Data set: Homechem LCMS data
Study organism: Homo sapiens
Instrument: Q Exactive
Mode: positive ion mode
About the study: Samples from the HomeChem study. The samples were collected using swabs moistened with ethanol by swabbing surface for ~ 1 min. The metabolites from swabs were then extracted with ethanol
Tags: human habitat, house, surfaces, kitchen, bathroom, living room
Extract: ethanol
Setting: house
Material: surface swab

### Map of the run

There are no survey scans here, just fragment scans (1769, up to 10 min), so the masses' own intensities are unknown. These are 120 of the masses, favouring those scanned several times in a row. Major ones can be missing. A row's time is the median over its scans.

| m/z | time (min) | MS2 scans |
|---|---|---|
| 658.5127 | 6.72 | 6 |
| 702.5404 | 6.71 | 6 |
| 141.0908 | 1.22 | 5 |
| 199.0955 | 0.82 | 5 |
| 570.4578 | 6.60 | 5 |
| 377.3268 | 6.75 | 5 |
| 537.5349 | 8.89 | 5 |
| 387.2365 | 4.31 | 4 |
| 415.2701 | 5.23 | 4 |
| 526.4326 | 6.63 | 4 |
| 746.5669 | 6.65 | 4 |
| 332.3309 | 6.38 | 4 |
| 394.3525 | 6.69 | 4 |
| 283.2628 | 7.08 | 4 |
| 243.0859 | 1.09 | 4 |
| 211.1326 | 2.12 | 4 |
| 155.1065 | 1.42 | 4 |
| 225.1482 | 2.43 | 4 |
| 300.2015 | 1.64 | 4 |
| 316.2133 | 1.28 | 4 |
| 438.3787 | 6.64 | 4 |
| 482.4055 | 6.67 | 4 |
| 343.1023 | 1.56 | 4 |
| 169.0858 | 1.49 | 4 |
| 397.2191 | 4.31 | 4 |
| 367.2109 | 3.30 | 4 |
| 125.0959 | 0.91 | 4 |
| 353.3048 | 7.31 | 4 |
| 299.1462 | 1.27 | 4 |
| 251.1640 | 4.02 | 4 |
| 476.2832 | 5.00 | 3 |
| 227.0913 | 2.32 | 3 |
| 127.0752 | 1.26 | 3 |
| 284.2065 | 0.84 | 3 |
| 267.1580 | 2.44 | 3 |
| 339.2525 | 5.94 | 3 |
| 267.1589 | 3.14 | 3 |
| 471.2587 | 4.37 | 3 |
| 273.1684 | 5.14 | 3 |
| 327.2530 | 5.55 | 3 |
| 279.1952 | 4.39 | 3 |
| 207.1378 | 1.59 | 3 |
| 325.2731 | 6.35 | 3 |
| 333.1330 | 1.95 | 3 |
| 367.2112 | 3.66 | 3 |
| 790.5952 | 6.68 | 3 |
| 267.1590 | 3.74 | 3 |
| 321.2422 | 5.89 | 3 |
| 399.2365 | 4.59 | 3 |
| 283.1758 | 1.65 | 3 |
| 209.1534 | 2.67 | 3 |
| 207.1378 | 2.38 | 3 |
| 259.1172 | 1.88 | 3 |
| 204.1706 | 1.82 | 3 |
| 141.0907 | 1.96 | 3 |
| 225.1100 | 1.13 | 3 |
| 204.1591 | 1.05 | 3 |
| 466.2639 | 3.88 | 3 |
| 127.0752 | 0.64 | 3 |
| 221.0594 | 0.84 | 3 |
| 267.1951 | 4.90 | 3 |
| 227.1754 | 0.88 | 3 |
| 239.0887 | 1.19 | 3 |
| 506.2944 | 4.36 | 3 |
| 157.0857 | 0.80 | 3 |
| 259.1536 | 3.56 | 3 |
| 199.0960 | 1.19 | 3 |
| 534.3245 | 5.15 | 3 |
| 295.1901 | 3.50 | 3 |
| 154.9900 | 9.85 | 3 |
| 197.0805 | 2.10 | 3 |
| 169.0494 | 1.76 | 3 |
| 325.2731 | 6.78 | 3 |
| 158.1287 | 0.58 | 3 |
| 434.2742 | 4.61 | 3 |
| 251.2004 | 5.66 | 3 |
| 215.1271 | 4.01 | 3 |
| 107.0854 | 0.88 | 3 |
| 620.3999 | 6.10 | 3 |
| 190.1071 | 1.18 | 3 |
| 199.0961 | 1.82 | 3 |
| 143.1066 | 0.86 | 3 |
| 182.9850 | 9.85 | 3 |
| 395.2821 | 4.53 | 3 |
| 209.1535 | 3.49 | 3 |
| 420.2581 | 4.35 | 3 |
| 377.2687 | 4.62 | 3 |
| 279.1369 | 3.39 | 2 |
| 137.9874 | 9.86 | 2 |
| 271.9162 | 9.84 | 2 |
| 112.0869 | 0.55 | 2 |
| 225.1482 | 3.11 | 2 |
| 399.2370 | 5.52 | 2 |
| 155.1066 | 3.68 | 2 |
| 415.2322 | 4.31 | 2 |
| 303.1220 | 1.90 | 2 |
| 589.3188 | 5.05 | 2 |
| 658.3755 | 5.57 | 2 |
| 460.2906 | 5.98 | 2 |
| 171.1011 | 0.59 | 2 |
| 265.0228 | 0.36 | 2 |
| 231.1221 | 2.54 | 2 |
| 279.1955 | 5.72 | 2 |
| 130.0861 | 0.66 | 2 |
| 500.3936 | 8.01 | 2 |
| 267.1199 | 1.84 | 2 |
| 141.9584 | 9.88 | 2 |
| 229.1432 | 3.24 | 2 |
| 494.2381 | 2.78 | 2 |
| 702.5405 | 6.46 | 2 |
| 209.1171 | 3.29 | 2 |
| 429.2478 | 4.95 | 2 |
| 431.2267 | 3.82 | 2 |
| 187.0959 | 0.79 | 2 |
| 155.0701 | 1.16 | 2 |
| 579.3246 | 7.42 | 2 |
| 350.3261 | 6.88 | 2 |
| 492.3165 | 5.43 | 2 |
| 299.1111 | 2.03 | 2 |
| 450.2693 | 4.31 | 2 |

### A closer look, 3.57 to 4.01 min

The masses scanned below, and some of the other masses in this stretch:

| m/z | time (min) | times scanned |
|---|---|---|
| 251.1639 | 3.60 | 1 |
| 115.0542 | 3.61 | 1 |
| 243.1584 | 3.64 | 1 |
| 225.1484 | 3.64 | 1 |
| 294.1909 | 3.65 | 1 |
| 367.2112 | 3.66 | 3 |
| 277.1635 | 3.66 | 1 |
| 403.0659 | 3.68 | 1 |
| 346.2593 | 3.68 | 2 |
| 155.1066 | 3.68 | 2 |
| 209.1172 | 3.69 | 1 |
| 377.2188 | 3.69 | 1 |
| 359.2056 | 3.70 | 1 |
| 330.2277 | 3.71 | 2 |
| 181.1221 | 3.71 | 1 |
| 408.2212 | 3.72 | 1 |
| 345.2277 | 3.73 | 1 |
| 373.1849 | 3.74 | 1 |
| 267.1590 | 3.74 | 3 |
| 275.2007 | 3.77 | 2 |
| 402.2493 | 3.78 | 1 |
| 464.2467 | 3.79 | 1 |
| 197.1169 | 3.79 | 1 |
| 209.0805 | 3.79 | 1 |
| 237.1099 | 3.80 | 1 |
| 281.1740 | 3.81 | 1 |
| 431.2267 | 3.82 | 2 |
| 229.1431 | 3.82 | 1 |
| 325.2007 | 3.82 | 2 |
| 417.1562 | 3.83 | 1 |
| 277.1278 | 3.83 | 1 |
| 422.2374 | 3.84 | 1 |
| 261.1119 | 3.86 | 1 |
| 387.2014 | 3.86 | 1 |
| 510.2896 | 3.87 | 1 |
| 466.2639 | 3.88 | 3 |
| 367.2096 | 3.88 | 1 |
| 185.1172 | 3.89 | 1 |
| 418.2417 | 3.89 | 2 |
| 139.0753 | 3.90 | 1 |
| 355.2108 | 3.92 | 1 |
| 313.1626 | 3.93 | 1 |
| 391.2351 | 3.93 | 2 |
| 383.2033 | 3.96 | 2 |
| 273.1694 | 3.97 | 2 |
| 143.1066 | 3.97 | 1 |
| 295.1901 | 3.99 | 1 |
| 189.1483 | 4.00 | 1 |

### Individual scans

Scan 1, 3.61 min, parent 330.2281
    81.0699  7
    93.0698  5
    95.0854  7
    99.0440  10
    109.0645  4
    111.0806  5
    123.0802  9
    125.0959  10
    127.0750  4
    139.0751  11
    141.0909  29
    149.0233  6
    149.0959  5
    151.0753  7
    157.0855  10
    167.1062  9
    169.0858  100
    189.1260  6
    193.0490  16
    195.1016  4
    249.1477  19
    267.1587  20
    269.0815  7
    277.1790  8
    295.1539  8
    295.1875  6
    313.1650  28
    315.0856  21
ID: Likely formula C17H28O5 ([M+NH4]+, ion C17H32NO5+).
Assigned peaks:
  81.0699 = C6H9+
  93.0698 = C7H9+
  95.0854 = C7H11+
  99.0440 = C5H7O2+
  109.0645 = C7H9O+
  111.0806 = C7H11O+
  127.0750 = C7H11O2+
  139.0751 = C8H11O2+
  141.0909 = C8H13O2+
  149.0233 = C8H5O3+
  149.0959 = C10H13O+
  151.0753 = C9H11O2+
  157.0855 = C8H13O3+
  167.1062 = C10H15O2+
  169.0858 = C9H13O3+
  249.1477 = C15H21O3+
  267.1587 = C15H23O4+
  277.1790 = C17H25O3+ (loss of 2 H2O + NH3)

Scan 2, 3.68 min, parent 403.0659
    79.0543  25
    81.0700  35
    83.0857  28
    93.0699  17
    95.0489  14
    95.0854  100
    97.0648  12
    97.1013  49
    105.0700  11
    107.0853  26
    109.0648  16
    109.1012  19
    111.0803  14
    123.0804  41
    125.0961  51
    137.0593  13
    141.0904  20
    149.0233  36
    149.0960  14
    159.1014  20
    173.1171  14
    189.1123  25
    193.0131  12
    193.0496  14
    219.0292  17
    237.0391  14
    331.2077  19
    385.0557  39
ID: Ion formula probably C19H15O10+. Another ion of the same compound would help confirm this.

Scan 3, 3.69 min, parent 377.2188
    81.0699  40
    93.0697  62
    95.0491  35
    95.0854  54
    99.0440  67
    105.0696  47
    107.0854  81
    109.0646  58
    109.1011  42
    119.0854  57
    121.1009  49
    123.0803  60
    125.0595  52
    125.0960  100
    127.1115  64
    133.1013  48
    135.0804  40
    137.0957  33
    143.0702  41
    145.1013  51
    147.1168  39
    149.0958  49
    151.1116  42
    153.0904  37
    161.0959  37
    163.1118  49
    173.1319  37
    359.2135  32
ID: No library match. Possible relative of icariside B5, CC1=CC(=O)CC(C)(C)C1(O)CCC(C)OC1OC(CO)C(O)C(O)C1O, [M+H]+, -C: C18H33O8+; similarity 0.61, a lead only. Candidate ion formulas, none certain: C18H33O8+ 0.23. Low-mass fragments fit 173.1319 C13H17+, 163.1118 C11H15O+, 147.1168 C11H15+, 145.1013 C11H13+, 133.1013 C10H13+, 119.0854 C9H11+, 109.1011 C8H13+, 107.0854 C8H11+, 105.0696 C8H9+, 95.0854 C7H11+, 93.0697 C7H9+, 81.0699 C6H9+.

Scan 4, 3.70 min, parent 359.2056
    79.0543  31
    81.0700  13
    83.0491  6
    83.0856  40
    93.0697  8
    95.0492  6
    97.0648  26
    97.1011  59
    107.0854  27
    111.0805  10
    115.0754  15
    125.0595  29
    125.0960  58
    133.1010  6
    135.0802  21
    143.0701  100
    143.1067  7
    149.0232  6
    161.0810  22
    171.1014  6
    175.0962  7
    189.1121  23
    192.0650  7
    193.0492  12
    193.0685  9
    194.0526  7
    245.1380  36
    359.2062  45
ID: Likely formula C18H30O7 ([M+H]+, ion C18H31O7+).
Assigned peaks:
  79.0543 = C6H7+
  81.0700 = C6H9+
  83.0491 = C5H7O+
  83.0856 = C6H11+
  93.0697 = C7H9+
  95.0492 = C6H7O+
  97.0648 = C6H9O+
  97.1011 = C7H13+
  107.0854 = C8H11+
  111.0805 = C7H11O+
  115.0754 = C6H11O2+
  125.0595 = C7H9O2+
  133.1010 = C10H13+
  143.0701 = C7H11O3+
  143.1067 = C8H15O2+
  149.0232 = C8H5O3+
  161.0810 = C7H13O4+
  171.1014 = C9H15O3+
  175.0962 = C8H15O4+
  189.1121 = C9H17O4+
  193.0492 = C10H9O4+
  245.1380 = C12H21O5+
  359.2062 = C18H31O7+ precursor
Structure candidates for C18H30O7 [M+H]+, most likely first:
  9-[(8-carboxyoctanoyl)oxy]-9-oxononanoic acid, O=C(O)CCCCCCCC(=O)OC(=O)CCCCCCCC(=O)O (13%)
  something else (87%)

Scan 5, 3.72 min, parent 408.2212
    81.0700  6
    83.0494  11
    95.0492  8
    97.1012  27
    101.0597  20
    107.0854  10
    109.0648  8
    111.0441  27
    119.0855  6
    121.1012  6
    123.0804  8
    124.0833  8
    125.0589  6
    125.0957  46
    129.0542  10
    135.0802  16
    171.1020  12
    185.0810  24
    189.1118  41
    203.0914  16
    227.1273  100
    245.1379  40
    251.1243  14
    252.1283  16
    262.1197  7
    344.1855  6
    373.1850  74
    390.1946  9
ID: Ion formula probably C18H34NO9+.
Assigned peaks:
  81.0700 = C6H9+
  83.0494 = C5H7O+
  95.0492 = C6H7O+
  97.1012 = C7H13+
  101.0597 = C5H9O2+
  107.0854 = C8H11+
  109.0648 = C7H9O+
  111.0441 = C6H7O2+
  119.0855 = C9H11+
  125.0589 = C7H9O2+
  129.0542 = C6H9O3+
  171.1020 = C9H15O3+
  185.0810 = C9H13O4+
  189.1118 = C9H17O4+
  203.0914 = C9H15O5+
  227.1273 = C12H19O4+
  245.1379 = C12H21O5+
  373.1850 = C18H29O8+ (loss of H2O + NH3)

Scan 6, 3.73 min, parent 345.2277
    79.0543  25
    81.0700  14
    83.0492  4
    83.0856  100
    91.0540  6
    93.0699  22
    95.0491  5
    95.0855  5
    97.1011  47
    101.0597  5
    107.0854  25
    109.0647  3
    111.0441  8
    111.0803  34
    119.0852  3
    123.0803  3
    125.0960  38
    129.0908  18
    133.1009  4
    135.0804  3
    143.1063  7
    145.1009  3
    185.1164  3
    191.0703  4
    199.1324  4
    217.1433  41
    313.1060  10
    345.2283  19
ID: Ion formula probably C18H33O6+.
Assigned peaks:
  79.0543 = C6H7+
  81.0700 = C6H9+
  83.0492 = C5H7O+
  83.0856 = C6H11+
  91.0540 = C7H7+
  93.0699 = C7H9+
  95.0491 = C6H7O+
  95.0855 = C7H11+
  97.1011 = C7H13+
  101.0597 = C5H9O2+
  107.0854 = C8H11+
  111.0441 = C6H7O2+
  111.0803 = C7H11O+
  129.0908 = C7H13O2+
  133.1009 = C10H13+
  143.1063 = C8H15O2+
  199.1324 = C11H19O3+
  217.1433 = C11H21O4+
  345.2283 = C18H33O6+ precursor

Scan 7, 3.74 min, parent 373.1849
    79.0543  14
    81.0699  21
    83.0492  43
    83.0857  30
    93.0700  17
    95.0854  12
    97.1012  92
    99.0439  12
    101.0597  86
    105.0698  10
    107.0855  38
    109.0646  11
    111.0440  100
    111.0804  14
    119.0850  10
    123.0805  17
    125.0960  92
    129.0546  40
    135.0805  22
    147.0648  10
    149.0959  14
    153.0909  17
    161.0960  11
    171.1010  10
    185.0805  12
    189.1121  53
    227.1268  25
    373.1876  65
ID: Ion formula probably C18H29O8+. Another ion of the same compound would help confirm this.
Assigned peaks:
  79.0543 = C6H7+
  81.0699 = C6H9+
  83.0492 = C5H7O+
  83.0857 = C6H11+
  93.0700 = C7H9+
  95.0854 = C7H11+
  97.1012 = C7H13+
  99.0439 = C5H7O2+
  101.0597 = C5H9O2+
  105.0698 = C8H9+
  107.0855 = C8H11+
  109.0646 = C7H9O+
  111.0440 = C6H7O2+
  111.0804 = C7H11O+
  119.0850 = C9H11+
  129.0546 = C6H9O3+
  147.0648 = C6H11O4+
  149.0959 = C10H13O+
  153.0909 = C9H13O2+
  161.0960 = C11H13O+
  171.1010 = C9H15O3+
  185.0805 = C9H13O4+
  189.1121 = C9H17O4+
  227.1268 = C12H19O4+
  373.1876 = C18H29O8+ precursor

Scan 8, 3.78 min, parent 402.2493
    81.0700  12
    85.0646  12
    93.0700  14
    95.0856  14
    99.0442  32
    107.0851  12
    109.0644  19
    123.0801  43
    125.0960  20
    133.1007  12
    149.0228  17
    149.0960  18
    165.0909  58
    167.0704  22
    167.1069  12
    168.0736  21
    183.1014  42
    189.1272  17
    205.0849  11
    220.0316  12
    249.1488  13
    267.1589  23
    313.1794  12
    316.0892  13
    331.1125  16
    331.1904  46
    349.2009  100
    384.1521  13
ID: Likely formula C20H32O7 ([M+NH4]+, ion C20H36NO7+).
Assigned peaks:
  81.0700 = C6H9+
  85.0646 = C5H9O+
  93.0700 = C7H9+
  95.0856 = C7H11+
  99.0442 = C5H7O2+
  107.0851 = C8H11+
  109.0644 = C7H9O+
  133.1007 = C10H13+
  149.0228 = C8H5O3+
  149.0960 = C10H13O+
  165.0909 = C10H13O2+
  167.0704 = C9H11O3+
  167.1069 = C10H15O2+
  183.1014 = C10H15O3+
  189.1272 = C13H17O+
  205.0849 = C12H13O3+
  267.1589 = C15H23O4+
  313.1794 = C20H25O3+
  331.1904 = C20H27O4+
  349.2009 = C20H29O5+ (loss of 2 H2O + NH3)

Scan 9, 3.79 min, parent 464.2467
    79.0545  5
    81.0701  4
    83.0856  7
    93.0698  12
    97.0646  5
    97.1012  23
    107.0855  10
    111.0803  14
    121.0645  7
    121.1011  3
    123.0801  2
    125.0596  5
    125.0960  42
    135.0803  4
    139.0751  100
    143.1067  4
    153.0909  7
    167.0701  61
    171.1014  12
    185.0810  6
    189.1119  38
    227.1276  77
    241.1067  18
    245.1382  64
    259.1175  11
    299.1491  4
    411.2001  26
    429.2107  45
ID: Ion formula probably C21H38NO10+.
Assigned peaks:
  79.0545 = C6H7+
  83.0856 = C6H11+
  93.0698 = C7H9+
  97.0646 = C6H9O+
  97.1012 = C7H13+
  107.0855 = C8H11+
  111.0803 = C7H11O+
  121.0645 = C8H9O+
  125.0596 = C7H9O2+
  139.0751 = C8H11O2+
  153.0909 = C9H13O2+
  167.0701 = C9H11O3+
  171.1014 = C9H15O3+
  185.0810 = C9H13O4+
  189.1119 = C9H17O4+
  227.1276 = C12H19O4+
  241.1067 = C12H17O5+
  245.1382 = C12H21O5+
  259.1175 = C12H19O6+
  299.1491 = C15H23O6+
  411.2001 = C21H31O8+ (loss of 2 H2O + NH3)
  429.2107 = C21H33O9+ (loss of H2O + NH3)

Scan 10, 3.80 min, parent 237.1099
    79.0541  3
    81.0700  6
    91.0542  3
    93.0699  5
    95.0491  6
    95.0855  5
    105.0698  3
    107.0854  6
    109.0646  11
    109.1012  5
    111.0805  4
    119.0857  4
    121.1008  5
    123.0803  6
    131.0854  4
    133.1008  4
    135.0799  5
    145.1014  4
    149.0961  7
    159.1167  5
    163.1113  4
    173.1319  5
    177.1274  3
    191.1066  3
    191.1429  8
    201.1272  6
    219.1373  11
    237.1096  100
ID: Likely formula C11H18O4 ([M+Na]+, ion C11H18NaO4+).
Assigned peaks:
  79.0541 = C6H7+
  81.0700 = C6H9+
  91.0542 = C7H7+
  93.0699 = C7H9+
  95.0491 = C6H7O+
  95.0855 = C7H11+
  105.0698 = C8H9+
  107.0854 = C8H11+
  109.0646 = C7H9O+
  109.1012 = C8H13+
  111.0805 = C7H11O+
  119.0857 = C9H11+
  131.0854 = C10H11+
  133.1008 = C10H13+
  145.1014 = C11H13+
  149.0961 = C10H13O+
  163.1113 = C11H15O+
  237.1096 = C11H18NaO4+ precursor

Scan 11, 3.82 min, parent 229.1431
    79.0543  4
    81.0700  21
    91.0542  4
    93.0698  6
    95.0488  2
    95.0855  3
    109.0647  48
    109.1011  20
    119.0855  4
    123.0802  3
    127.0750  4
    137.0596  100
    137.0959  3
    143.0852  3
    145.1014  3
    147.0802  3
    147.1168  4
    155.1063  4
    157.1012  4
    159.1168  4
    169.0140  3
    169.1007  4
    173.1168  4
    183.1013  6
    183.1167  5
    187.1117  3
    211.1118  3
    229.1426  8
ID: Likely formula C12H20O4 ([M+H]+, ion C12H21O4+). Much of the strong signal is not assigned to this ion.

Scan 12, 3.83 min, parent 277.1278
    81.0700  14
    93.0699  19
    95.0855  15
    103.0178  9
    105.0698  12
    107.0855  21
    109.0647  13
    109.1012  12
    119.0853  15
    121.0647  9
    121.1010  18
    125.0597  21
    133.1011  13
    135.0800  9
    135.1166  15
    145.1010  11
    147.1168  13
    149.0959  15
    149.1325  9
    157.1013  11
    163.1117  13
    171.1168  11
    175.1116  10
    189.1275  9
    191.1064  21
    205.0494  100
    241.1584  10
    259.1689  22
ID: Composition C12H21O7+; not identified further. A better scan would help confirm this.
Assigned peaks:
  81.0700 = C6H9+
  93.0699 = C7H9+
  95.0855 = C7H11+
  105.0698 = C8H9+
  107.0855 = C8H11+
  109.0647 = C7H9O+
  109.1012 = C8H13+
  119.0853 = C9H11+
  121.0647 = C8H9O+
  125.0597 = C7H9O2+
  133.1011 = C10H13+
  135.1166 = C10H15+
  145.1010 = C11H13+
  147.1168 = C11H15+
  149.0959 = C10H13O+
  163.1117 = C11H15O+

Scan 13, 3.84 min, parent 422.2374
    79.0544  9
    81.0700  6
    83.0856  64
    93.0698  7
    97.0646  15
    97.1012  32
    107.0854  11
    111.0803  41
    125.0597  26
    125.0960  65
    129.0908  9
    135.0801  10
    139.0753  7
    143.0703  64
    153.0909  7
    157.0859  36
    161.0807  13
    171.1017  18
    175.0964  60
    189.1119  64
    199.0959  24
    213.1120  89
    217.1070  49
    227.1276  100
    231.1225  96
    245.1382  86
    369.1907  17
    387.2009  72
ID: Ion formula probably C19H36NO9+.
Assigned peaks:
  79.0544 = C6H7+
  81.0700 = C6H9+
  83.0856 = C6H11+
  93.0698 = C7H9+
  97.0646 = C6H9O+
  97.1012 = C7H13+
  107.0854 = C8H11+
  111.0803 = C7H11O+
  125.0597 = C7H9O2+
  129.0908 = C7H13O2+
  139.0753 = C8H11O2+
  143.0703 = C7H11O3+
  153.0909 = C9H13O2+
  157.0859 = C8H13O3+
  161.0807 = C7H13O4+
  171.1017 = C9H15O3+
  175.0964 = C8H15O4+
  189.1119 = C9H17O4+
  199.0959 = C10H15O4+
  213.1120 = C11H17O4+
  217.1070 = C10H17O5+
  227.1276 = C12H19O4+
  231.1225 = C11H19O5+
  245.1382 = C12H21O5+
  369.1907 = C19H29O7+ (loss of 2 H2O + NH3)
  387.2009 = C19H31O8+ (loss of H2O + NH3)

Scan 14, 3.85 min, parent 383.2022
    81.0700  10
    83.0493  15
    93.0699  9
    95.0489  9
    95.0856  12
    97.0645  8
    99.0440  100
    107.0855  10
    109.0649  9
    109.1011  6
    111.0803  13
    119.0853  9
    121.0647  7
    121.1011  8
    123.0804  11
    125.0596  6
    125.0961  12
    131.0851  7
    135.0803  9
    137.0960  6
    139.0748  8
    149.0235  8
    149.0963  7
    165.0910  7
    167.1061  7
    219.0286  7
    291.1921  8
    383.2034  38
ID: Ion formula probably C18H32NaO7+. Another ion of the same compound would help confirm this.
Assigned peaks:
  81.0700 = C6H9+
  83.0493 = C5H7O+
  93.0699 = C7H9+
  95.0489 = C6H7O+
  95.0856 = C7H11+
  97.0645 = C6H9O+
  99.0440 = C5H7O2+
  107.0855 = C8H11+
  109.0649 = C7H9O+
  109.1011 = C8H13+
  111.0803 = C7H11O+
  119.0853 = C9H11+
  121.0647 = C8H9O+
  125.0596 = C7H9O2+
  131.0851 = C10H11+
  137.0960 = C9H13O+
  139.0748 = C8H11O2+
  149.0235 = C8H5O3+
  149.0963 = C10H13O+
  165.0910 = C10H13O2+
  167.1061 = C10H15O2+
  291.1921 = C16H28NaO3+ (loss of C2H4O4)
  383.2034 = C18H32NaO7+ precursor

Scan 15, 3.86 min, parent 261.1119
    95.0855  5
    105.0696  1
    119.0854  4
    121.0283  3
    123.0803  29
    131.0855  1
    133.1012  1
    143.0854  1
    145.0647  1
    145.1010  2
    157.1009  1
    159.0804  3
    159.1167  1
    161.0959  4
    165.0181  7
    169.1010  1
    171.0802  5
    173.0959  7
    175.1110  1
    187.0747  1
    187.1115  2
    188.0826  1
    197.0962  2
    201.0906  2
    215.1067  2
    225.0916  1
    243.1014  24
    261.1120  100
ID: Composition C15H17O4+; not identified further.
Assigned peaks:
  95.0855 = C7H11+
  105.0696 = C8H9+
  119.0854 = C9H11+
  121.0283 = C7H5O2+
  145.1010 = C11H13+
  159.0804 = C11H11O+
  159.1167 = C12H15+
  161.0959 = C11H13O+
  165.0181 = C8H5O4+ (loss of C7H12)
  169.1010 = C13H13+ (loss of C2H4O4)
  171.0802 = C12H11O+ (loss of C3H6O3)
  173.0959 = C12H13O+ (loss of C3H4O3)
  187.0747 = C12H11O2+ (loss of C3H6O2)
  187.1115 = C13H15O+ (loss of C2H2O3)
  197.0962 = C14H13O+ (loss of CH2O2 + H2O)
  201.0906 = C13H13O2+ (loss of C2H4O2)
  215.1067 = C14H15O2+ (loss of CH2O2)
  243.1014 = C15H15O3+ (loss of H2O)
  261.1120 = C15H17O4+ precursor

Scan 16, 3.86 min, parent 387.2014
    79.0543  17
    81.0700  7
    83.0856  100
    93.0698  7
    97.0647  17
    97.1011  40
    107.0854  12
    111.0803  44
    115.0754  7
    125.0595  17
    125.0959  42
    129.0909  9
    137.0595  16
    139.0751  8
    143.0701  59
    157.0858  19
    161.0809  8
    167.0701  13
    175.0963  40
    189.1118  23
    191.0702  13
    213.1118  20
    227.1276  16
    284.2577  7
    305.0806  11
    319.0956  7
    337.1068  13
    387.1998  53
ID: Likely formula C19H30O8 ([M+H]+, ion C19H31O8+).
Assigned peaks:
  79.0543 = C6H7+
  81.0700 = C6H9+
  83.0856 = C6H11+
  93.0698 = C7H9+
  97.0647 = C6H9O+
  97.1011 = C7H13+
  107.0854 = C8H11+
  111.0803 = C7H11O+
  115.0754 = C6H11O2+
  125.0595 = C7H9O2+
  129.0909 = C7H13O2+
  137.0595 = C8H9O2+
  139.0751 = C8H11O2+
  143.0701 = C7H11O3+
  157.0858 = C8H13O3+
  161.0809 = C7H13O4+
  167.0701 = C9H11O3+
  175.0963 = C8H15O4+
  189.1118 = C9H17O4+
  191.0702 = C11H11O3+
  213.1118 = C11H17O4+
  227.1276 = C12H19O4+
  387.1998 = C19H31O8+ precursor

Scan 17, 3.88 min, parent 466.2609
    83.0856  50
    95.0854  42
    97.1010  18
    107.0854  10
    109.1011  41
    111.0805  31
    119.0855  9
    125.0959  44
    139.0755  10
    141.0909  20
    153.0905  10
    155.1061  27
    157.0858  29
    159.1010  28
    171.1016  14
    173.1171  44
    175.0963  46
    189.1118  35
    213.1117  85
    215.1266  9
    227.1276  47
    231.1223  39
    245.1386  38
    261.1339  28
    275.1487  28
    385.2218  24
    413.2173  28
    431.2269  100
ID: Ion formula probably C21H40NO10+.
Assigned peaks:
  83.0856 = C6H11+
  95.0854 = C7H11+
  97.1010 = C7H13+
  107.0854 = C8H11+
  109.1011 = C8H13+
  111.0805 = C7H11O+
  119.0855 = C9H11+
  139.0755 = C8H11O2+
  141.0909 = C8H13O2+
  153.0905 = C9H13O2+
  155.1061 = C9H15O2+
  157.0858 = C8H13O3+
  159.1010 = C8H15O3+
  171.1016 = C9H15O3+
  173.1171 = C9H17O3+
  175.0963 = C8H15O4+
  189.1118 = C9H17O4+
  213.1117 = C11H17O4+
  215.1266 = C11H19O4+
  227.1276 = C12H19O4+
  231.1223 = C11H19O5+
  245.1386 = C12H21O5+
  261.1339 = C12H21O6+
  275.1487 = C13H23O6+
  385.2218 = C20H33O7+
  413.2173 = C21H33O8+ (loss of 2 H2O + NH3)
  431.2269 = C21H35O9+ (loss of H2O + NH3)

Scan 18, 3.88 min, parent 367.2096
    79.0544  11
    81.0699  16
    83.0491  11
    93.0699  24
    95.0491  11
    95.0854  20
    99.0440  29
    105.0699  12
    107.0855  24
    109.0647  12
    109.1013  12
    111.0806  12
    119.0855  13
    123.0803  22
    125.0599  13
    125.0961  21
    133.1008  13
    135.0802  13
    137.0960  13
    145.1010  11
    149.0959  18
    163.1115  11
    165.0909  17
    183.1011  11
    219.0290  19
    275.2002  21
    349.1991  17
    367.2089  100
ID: Ion formula probably C20H31O6+. A better scan would help confirm this.
Assigned peaks:
  79.0544 = C6H7+
  81.0699 = C6H9+
  83.0491 = C5H7O+
  93.0699 = C7H9+
  95.0491 = C6H7O+
  95.0854 = C7H11+
  99.0440 = C5H7O2+
  105.0699 = C8H9+
  107.0855 = C8H11+
  109.0647 = C7H9O+
  109.1013 = C8H13+
  111.0806 = C7H11O+
  119.0855 = C9H11+
  125.0599 = C7H9O2+
  133.1008 = C10H13+
  137.0960 = C9H13O+
  145.1010 = C11H13+
  149.0959 = C10H13O+
  163.1115 = C11H15O+
  165.0909 = C10H13O2+
  183.1011 = C10H15O3+
  275.2002 = C18H27O2+ (loss of C2H4O4)
  349.1991 = C20H29O5+ (loss of H2O)
  367.2089 = C20H31O6+ precursor

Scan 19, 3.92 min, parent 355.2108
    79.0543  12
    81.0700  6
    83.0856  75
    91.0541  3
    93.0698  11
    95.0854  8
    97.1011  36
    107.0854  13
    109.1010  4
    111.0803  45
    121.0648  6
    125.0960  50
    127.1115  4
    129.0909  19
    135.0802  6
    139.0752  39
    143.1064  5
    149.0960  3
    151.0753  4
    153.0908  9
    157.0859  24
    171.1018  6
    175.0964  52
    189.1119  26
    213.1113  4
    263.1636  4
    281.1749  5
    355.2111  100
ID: Ion formula probably C19H31O6+.
Assigned peaks:
  79.0543 = C6H7+
  81.0700 = C6H9+
  83.0856 = C6H11+
  91.0541 = C7H7+
  93.0698 = C7H9+
  95.0854 = C7H11+
  97.1011 = C7H13+
  107.0854 = C8H11+
  109.1010 = C8H13+
  111.0803 = C7H11O+
  121.0648 = C8H9O+
  127.1115 = C8H15O+
  129.0909 = C7H13O2+
  139.0752 = C8H11O2+
  143.1064 = C8H15O2+
  149.0960 = C10H13O+
  151.0753 = C9H11O2+
  153.0908 = C9H13O2+
  157.0859 = C8H13O3+
  171.1018 = C9H15O3+
  175.0964 = C8H15O4+
  189.1119 = C9H17O4+
  213.1113 = C11H17O4+
  263.1636 = C16H23O3+ (loss of C3H8O3)
  281.1749 = C16H25O4+ (loss of C3H6O2)
  355.2111 = C19H31O6+ precursor

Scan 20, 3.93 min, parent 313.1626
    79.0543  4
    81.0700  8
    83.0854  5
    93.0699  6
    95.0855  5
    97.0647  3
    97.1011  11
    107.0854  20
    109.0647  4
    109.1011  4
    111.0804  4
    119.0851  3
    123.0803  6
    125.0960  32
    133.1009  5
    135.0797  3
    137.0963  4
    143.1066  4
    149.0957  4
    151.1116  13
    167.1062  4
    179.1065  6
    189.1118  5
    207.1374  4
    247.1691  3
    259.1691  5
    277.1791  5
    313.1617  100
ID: Ion formula probably C14H26NaO6+. Another ion of the same compound would help confirm this.
Assigned peaks:
  79.0543 = C6H7+
  81.0700 = C6H9+
  83.0854 = C6H11+
  93.0699 = C7H9+
  95.0855 = C7H11+
  97.0647 = C6H9O+
  97.1011 = C7H13+
  107.0854 = C8H11+
  109.0647 = C7H9O+
  109.1011 = C8H13+
  111.0804 = C7H11O+
  119.0851 = C9H11+
  133.1009 = C10H13+
  137.0963 = C9H13O+
  143.1066 = C8H15O2+
  149.0957 = C10H13O+
  151.1116 = C10H15O+
  167.1062 = C10H15O2+
  179.1065 = C11H15O2+
  189.1118 = C9H17O4+
  207.1374 = C13H19O2+
  313.1617 = C14H26NaO6+ precursor

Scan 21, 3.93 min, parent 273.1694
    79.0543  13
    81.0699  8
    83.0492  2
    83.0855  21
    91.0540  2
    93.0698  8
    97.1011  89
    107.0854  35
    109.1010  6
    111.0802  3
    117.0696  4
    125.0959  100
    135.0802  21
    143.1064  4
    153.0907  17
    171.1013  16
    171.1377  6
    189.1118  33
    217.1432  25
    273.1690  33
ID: Likely formula C14H24O5 ([M+H]+, ion C14H25O5+).
Assigned peaks:
  79.0543 = C6H7+
  81.0699 = C6H9+
  83.0855 = C6H11+
  93.0698 = C7H9+
  97.1011 = C7H13+
  107.0854 = C8H11+
  109.1010 = C8H13+
  153.0907 = C9H13O2+
  171.1013 = C9H15O3+
  171.1377 = C10H19O2+
  189.1118 = C9H17O4+ (loss of C5H8O)
  217.1432 = C11H21O4+ (loss of C3H4O)
  273.1690 = C14H25O5+ precursor

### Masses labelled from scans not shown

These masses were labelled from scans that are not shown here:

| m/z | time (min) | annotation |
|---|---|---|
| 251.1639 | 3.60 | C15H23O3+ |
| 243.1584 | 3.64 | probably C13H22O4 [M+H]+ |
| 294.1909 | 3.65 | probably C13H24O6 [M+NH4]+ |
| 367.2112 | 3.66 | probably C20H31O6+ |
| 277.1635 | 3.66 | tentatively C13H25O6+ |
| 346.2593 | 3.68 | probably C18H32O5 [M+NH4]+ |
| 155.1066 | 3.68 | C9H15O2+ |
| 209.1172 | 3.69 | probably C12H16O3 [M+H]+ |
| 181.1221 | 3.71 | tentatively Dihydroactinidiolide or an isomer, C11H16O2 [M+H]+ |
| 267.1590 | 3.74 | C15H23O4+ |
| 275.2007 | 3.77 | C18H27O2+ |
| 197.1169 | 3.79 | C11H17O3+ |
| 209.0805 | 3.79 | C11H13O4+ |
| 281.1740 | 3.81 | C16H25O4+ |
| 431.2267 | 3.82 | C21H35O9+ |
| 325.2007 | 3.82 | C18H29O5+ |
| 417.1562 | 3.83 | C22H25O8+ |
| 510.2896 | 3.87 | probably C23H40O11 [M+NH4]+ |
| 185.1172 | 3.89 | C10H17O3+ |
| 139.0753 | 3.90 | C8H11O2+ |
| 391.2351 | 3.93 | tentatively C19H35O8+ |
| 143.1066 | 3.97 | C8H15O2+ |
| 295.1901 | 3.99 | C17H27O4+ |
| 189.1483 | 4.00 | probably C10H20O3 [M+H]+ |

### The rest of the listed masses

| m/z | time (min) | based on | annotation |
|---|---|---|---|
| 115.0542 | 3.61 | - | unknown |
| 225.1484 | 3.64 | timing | probably [M+H-H2O]+ of the molecule that gives 243.1584 (C13H22O4) |
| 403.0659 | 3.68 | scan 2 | tentatively C19H15O10+ |
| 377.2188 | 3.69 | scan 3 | unknown |
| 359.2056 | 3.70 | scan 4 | probably C18H30O7 [M+H]+ |
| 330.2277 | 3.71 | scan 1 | probably C17H28O5 [M+NH4]+ |
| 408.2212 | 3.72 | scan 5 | tentatively C18H34NO9+ |
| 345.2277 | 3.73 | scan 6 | tentatively C18H33O6+ |
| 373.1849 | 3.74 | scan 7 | tentatively C18H29O8+ |
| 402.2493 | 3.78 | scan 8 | probably C20H32O7 [M+NH4]+ |
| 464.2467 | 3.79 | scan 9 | tentatively C21H38NO10+ |
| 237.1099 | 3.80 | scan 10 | probably C11H18O4 [M+Na]+ |
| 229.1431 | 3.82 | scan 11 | probably C12H20O4 [M+H]+ (the spectrum may be mixed) |
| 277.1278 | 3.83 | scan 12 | probably C12H21O7+ |
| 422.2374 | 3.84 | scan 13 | tentatively C19H36NO9+ |
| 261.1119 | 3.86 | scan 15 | C15H17O4+ |
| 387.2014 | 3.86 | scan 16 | probably C19H30O8 [M+H]+ |
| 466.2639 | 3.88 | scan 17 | tentatively C21H40NO10+ |
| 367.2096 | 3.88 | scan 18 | tentatively C20H31O6+ |
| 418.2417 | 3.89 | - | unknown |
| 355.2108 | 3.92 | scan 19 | tentatively C19H31O6+ |
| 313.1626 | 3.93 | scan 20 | tentatively C14H26NaO6+ |
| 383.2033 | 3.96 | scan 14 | tentatively C18H32NaO7+ |
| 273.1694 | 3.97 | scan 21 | probably C14H24O5 [M+H]+ |

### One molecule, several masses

- At 3.64 min, 2 masses probably come from one molecule, C13H22O4: 243.1584 [M+H]+ and 225.1484 [M+H-H2O]+.